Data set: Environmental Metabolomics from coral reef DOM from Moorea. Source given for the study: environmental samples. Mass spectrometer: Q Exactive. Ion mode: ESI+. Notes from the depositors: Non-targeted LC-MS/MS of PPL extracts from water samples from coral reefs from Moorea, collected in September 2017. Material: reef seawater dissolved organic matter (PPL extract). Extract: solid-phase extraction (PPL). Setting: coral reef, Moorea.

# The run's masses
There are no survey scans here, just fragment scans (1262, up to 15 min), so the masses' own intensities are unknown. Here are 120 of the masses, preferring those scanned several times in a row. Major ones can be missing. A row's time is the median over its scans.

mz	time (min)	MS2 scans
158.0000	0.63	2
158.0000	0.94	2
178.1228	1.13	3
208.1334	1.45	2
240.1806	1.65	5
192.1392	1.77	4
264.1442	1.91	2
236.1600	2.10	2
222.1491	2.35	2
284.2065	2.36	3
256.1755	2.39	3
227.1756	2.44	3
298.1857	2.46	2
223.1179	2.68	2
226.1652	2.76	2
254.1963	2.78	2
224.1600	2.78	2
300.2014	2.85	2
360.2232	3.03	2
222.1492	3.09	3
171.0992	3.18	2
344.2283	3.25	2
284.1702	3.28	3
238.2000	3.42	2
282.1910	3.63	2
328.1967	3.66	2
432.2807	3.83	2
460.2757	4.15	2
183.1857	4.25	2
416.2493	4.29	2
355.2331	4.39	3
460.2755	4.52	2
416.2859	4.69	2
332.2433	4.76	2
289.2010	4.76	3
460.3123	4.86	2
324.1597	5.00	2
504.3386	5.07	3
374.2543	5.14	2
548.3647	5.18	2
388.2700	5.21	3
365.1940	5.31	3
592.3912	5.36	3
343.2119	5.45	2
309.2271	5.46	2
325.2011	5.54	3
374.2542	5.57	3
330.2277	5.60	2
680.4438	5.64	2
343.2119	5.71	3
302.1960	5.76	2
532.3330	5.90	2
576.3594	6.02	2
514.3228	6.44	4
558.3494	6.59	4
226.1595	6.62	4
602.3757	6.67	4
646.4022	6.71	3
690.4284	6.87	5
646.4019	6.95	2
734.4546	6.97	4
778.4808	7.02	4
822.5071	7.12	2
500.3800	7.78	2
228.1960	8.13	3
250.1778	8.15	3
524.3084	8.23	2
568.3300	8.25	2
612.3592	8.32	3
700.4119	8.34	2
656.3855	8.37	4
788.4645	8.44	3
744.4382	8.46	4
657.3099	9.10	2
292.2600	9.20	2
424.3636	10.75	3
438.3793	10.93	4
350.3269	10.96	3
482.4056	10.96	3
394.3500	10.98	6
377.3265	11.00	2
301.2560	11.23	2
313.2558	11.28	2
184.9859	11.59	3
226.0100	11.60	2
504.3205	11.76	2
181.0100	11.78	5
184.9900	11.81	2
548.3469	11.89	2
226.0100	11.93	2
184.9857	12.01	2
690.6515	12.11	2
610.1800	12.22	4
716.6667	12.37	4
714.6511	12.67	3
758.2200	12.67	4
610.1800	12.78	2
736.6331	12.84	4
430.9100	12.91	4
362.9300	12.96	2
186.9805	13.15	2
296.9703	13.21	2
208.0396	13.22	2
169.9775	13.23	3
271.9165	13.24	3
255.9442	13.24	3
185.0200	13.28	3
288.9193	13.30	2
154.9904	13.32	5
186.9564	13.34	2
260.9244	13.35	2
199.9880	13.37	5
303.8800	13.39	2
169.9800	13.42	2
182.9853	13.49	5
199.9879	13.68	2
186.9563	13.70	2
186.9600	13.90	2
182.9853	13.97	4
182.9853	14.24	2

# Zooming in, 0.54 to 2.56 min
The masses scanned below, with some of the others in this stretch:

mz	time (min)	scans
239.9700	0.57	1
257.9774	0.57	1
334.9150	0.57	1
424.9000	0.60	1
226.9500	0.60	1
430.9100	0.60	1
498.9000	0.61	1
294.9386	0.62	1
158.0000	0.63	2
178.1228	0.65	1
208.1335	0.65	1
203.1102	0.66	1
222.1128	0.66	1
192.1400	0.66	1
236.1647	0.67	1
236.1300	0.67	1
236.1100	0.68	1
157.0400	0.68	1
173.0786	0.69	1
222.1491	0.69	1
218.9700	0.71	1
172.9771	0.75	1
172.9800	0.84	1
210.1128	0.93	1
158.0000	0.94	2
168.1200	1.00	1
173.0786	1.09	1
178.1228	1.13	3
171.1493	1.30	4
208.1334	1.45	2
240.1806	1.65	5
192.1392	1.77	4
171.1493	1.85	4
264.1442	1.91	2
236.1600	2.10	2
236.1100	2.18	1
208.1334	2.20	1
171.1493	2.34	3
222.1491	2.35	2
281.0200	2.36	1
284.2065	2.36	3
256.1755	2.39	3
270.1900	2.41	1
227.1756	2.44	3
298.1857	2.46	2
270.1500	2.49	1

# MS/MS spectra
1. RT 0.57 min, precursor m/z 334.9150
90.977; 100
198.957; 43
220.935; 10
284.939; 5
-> Likely inorganic or metal-containing ion.

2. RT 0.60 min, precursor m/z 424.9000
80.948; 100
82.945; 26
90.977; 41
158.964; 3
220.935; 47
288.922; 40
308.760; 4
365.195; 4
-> Likely inorganic or metal-containing ion.

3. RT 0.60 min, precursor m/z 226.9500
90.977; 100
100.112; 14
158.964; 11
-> Likely salt cluster ion.

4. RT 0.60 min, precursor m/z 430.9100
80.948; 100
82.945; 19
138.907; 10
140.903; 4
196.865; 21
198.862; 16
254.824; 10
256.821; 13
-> Likely salt cluster ion.

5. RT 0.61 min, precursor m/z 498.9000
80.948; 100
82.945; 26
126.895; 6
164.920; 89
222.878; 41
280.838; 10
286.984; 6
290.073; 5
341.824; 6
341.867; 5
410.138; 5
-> Likely salt cluster ion.

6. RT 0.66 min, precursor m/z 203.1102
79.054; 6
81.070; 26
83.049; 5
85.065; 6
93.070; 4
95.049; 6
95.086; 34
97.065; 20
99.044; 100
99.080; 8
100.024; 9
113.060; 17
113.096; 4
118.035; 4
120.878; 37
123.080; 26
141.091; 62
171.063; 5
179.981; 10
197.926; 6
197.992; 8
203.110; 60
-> Tentative composition C10H19O2S+.
Peaks: 79.054: C6H7+; 81.070: C6H9+ loss of C4H10O2S; 83.049: C5H7O+ loss of C5H12OS; 85.065: C5H9O+ loss of C5H10OS; 95.049: C6H7O+; 95.086: C7H11+ loss of C3H8O2S; 97.065: C6H9O+ loss of C4H10OS; 99.044: C5H7O2+ loss of C5H12S; 99.080: C6H11O+ loss of C4H8OS; 113.060: C6H9O2+ loss of C4H10S; 123.080: C8H11O+; 141.091: C8H13O2+ loss of C2H6S; 203.110: precursor

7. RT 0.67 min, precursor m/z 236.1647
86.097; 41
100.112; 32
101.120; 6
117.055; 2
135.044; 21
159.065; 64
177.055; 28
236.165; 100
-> Tentative composition C14H22NO2+.
Possible structures for C14H22NO2 [M]+ (probability): (4-carboxyphenyl)methyl-triethylazanium, CC[N+](CC)(CC)Cc1ccc(C(=O)O)cc1: 0.30; other: 0.70
Peaks: 86.097: C5H12N+ loss of C9H10O2; 100.112: C6H14N+ loss of C8H8O2; 135.044: C8H7O2+ loss of C6H15N; 236.165: precursor

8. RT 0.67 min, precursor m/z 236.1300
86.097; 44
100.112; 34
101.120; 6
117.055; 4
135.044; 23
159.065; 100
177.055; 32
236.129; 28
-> By mass alone: 100.112 C6H14N+, 86.097 C5H12N+.

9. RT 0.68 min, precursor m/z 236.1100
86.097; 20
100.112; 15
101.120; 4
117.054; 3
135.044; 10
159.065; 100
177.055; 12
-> By mass alone: 86.097 C5H12N+.

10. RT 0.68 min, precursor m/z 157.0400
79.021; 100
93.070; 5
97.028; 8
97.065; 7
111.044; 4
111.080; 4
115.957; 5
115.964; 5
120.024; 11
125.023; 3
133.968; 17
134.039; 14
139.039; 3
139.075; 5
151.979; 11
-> The ion at 79.021 would be the monomer if this is a proton-bound dimer. By mass alone: 97.065 C6H9O+.

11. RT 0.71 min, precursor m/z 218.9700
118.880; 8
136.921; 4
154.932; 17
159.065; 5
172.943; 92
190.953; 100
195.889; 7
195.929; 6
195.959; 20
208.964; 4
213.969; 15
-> Likely inorganic or metal-containing ion.

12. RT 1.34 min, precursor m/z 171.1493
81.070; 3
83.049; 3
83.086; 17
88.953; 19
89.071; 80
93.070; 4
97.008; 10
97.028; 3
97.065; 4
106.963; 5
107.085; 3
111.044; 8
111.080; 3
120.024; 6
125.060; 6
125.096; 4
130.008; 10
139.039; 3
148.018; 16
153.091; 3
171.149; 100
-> Likely formula C9H18N2O ([M+H]+, ion C9H19N2O+).
Peaks: 83.086: C6H11+ loss of C3H8N2O; 89.071: C3H9N2O+ loss of C6H10; 93.070: C7H9+; 97.065: C6H9O+ loss of C3H10N2; 107.085: C8H11+; 125.096: C8H13O+ loss of CH6N2; 171.149: precursor

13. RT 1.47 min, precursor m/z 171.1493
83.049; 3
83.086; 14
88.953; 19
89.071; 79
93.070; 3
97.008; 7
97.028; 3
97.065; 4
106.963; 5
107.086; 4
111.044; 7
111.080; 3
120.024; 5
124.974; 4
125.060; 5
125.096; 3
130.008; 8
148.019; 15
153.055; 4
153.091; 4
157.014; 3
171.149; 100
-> Likely formula C9H18N2O ([M+H]+, ion C9H19N2O+).
Peaks: 83.086: C6H11+ loss of C3H8N2O; 89.071: C3H9N2O+ loss of C6H10; 97.065: C6H9O+ loss of C3H10N2; 107.086: C8H11+; 111.080: C7H11O+ loss of C2H8N2; 125.096: C8H13O+ loss of CH6N2; 171.149: precursor

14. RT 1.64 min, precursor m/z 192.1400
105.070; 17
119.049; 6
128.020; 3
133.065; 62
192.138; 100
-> The ion is C12H18NO+.
Peaks: 105.070: C8H9+ loss of C4H9NO; 119.049: C8H7O+ loss of C4H11N; 133.065: C9H9O+ loss of C3H9N; 192.138: precursor

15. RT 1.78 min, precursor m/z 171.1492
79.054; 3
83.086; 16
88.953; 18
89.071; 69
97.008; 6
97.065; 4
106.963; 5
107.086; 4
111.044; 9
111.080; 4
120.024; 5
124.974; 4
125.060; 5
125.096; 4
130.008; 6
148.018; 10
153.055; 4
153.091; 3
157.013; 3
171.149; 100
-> Likely formula C9H18N2O ([M+H]+, ion C9H19N2O+).
Peaks: 79.054: C6H7+; 83.086: C6H11+ loss of C3H8N2O; 89.071: C3H9N2O+ loss of C6H10; 97.065: C6H9O+ loss of C3H10N2; 107.086: C8H11+; 111.080: C7H11O+ loss of C2H8N2; 125.096: C8H13O+ loss of CH6N2; 171.149: precursor

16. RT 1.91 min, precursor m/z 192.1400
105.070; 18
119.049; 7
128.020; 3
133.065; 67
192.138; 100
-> The ion is C12H18NO+.
Peaks: 105.070: C8H9+ loss of C4H9NO; 119.049: C8H7O+ loss of C4H11N; 133.065: C9H9O+ loss of C3H9N; 192.138: precursor

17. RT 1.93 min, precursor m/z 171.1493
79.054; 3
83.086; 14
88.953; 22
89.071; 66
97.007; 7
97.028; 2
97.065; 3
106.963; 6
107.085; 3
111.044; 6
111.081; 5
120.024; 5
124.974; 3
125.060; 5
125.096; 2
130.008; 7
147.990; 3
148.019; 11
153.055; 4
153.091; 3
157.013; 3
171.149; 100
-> Likely formula C9H18N2O ([M+H]+, ion C9H19N2O+).
Peaks: 79.054: C6H7+; 83.086: C6H11+ loss of C3H8N2O; 89.071: C3H9N2O+ loss of C6H10; 97.065: C6H9O+ loss of C3H10N2; 111.081: C7H11O+ loss of C2H8N2; 171.149: precursor

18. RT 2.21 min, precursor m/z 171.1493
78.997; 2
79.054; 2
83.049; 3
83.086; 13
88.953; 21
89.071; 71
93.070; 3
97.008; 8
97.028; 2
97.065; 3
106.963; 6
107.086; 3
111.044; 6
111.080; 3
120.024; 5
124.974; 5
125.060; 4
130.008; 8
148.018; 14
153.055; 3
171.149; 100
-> Likely formula C9H18N2O ([M+H]+, ion C9H19N2O+).
Peaks: 83.086: C6H11+ loss of C3H8N2O; 89.071: C3H9N2O+ loss of C6H10; 107.086: C8H11+; 171.149: precursor

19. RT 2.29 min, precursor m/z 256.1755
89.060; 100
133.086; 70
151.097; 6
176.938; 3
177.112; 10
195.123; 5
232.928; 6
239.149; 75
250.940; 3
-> C10H22O6, seen as [M+NH4]+; assigned to pentaethylene glycol, OCCOCCOCCOCCOCCO.
Possible structures for C10H22O6 [M+NH4]+ (probability): pentaethylene glycol, OCCOCCOCCOCCOCCO: 0.91; other: 0.09
Peaks: 89.060: C4H9O2+ (piece *CCOCCO); 133.086: C6H13O3+ (piece *CCOCCOCCO); 151.097: C6H15O4+ (piece *OCCOCCOCCO); 177.112: C8H17O4+ (piece *CCOCCOCCOCCO); 195.123: C8H19O5+ (piece *OCCOCCOCCOCCO); 239.149: C10H23O6+ loss of NH3

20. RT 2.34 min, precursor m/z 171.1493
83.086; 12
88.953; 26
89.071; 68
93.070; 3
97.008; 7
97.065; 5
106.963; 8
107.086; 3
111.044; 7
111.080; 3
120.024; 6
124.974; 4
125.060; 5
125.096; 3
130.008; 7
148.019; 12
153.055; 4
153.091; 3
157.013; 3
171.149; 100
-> Likely formula C9H18N2O ([M+H]+, ion C9H19N2O+).
Peaks: 83.086: C6H11+ loss of C3H8N2O; 89.071: C3H9N2O+ loss of C6H10; 93.070: C7H9+; 97.065: C6H9O+ loss of C3H10N2; 111.080: C7H11O+ loss of C2H8N2; 125.096: C8H13O+ loss of CH6N2; 171.149: precursor

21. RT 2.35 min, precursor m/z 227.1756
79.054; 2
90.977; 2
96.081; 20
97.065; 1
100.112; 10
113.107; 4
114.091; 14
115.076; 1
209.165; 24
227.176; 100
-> The ion is C12H23N2O2+.
Peaks: 79.054: C6H7+ loss of C6H16N2O2; 96.081: C6H10N+ loss of C6H13NO2; 100.112: C6H14N+ loss of C6H9NO2; 113.107: C6H13N2+ loss of C6H10O2; 114.091: C6H12NO+ loss of C6H11NO; 115.076: C6H11O2+ loss of C6H12N2; 209.165: C12H21N2O+ loss of H2O; 227.176: precursor

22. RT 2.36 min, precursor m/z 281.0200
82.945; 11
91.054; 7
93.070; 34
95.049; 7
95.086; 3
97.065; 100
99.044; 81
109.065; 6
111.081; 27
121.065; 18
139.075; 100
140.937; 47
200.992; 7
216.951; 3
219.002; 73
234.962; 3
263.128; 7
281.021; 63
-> By mass alone: 121.065 C8H9O+, 99.044 C5H7O2+, 95.049 C6H7O+, 91.054 C7H7+.

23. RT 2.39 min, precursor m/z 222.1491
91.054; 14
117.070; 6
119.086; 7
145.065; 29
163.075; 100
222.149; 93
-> The ion is C13H20NO2+.
Peaks: 91.054: C7H7+ loss of C6H13NO2; 117.070: C9H9+ loss of C4H11NO2; 119.086: C9H11+ loss of C4H9NO2; 145.065: C10H9O+; 163.075: C10H11O2+ loss of C3H9N; 222.149: precursor

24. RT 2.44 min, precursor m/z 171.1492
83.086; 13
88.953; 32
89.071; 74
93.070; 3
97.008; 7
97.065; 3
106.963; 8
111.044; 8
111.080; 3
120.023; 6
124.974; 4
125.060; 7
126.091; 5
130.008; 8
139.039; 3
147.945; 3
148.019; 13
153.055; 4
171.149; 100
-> Likely formula C9H18N2O ([M+H]+, ion C9H19N2O+).
Peaks: 83.086: C6H11+ loss of C3H8N2O; 89.071: C3H9N2O+ loss of C6H10; 97.065: C6H9O+ loss of C3H10N2; 111.080: C7H11O+ loss of C2H8N2; 126.091: C7H12NO+ loss of C2H7N; 171.149: precursor

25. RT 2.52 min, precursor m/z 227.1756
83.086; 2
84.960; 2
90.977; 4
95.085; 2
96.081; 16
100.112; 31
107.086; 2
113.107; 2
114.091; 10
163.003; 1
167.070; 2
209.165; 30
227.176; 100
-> The ion is C12H23N2O2+.
Peaks: 83.086: C6H11+ loss of C6H12N2O2; 95.085: C7H11+ loss of C5H12N2O2; 96.081: C6H10N+ loss of C6H13NO2; 100.112: C6H14N+ loss of C6H9NO2; 107.086: C8H11+ loss of C4H12N2O2; 113.107: C6H13N2+ loss of C6H10O2; 114.091: C6H12NO+ loss of C6H11NO; 209.165: C12H21N2O+ loss of H2O; 227.176: precursor

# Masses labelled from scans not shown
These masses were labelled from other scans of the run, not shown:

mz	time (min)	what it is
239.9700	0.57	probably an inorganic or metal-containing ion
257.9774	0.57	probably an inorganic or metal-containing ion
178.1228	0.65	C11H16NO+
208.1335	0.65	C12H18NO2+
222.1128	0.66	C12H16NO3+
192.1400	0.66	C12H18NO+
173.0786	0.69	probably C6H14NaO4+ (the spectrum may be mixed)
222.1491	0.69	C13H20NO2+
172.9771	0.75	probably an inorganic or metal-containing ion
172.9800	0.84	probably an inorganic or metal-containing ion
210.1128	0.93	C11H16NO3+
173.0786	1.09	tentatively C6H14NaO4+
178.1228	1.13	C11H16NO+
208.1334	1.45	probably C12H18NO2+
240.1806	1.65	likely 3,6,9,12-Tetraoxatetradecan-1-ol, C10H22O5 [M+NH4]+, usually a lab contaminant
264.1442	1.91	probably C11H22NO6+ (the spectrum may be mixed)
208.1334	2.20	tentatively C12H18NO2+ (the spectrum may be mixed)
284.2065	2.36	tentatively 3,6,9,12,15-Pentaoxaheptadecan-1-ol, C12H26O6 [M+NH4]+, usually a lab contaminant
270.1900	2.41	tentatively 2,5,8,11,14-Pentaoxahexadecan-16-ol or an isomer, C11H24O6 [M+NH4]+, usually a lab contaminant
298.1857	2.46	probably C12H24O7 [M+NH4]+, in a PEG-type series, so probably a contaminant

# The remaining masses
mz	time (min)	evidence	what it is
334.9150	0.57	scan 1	probably an inorganic or metal-containing ion
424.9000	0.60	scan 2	probably an inorganic or metal-containing ion
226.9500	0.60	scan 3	probably a salt cluster ion
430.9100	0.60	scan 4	probably a salt cluster ion
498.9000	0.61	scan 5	probably a salt cluster ion
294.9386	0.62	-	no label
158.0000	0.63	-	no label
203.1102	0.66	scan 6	tentatively C10H19O2S+
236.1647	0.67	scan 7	tentatively C14H22NO2+
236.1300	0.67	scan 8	no label
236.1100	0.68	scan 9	no label
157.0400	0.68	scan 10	no label
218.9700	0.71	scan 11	probably an inorganic or metal-containing ion
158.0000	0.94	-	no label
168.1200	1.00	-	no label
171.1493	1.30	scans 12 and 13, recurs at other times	probably C9H18N2O [M+H]+ (perhaps background, or a peak's tail)
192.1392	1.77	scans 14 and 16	C12H18NO+
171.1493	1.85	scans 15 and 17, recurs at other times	probably C9H18N2O [M+H]+ (perhaps background, or a peak's tail)
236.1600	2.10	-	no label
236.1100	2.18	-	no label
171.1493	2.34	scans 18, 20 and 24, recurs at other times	probably C9H18N2O [M+H]+ (perhaps background, or a peak's tail)
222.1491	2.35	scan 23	C13H20NO2+
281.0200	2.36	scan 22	no label
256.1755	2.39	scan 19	pentaethylene glycol, C10H22O6 [M+NH4]+, usually a lab contaminant
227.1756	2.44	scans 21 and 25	C12H23N2O2+
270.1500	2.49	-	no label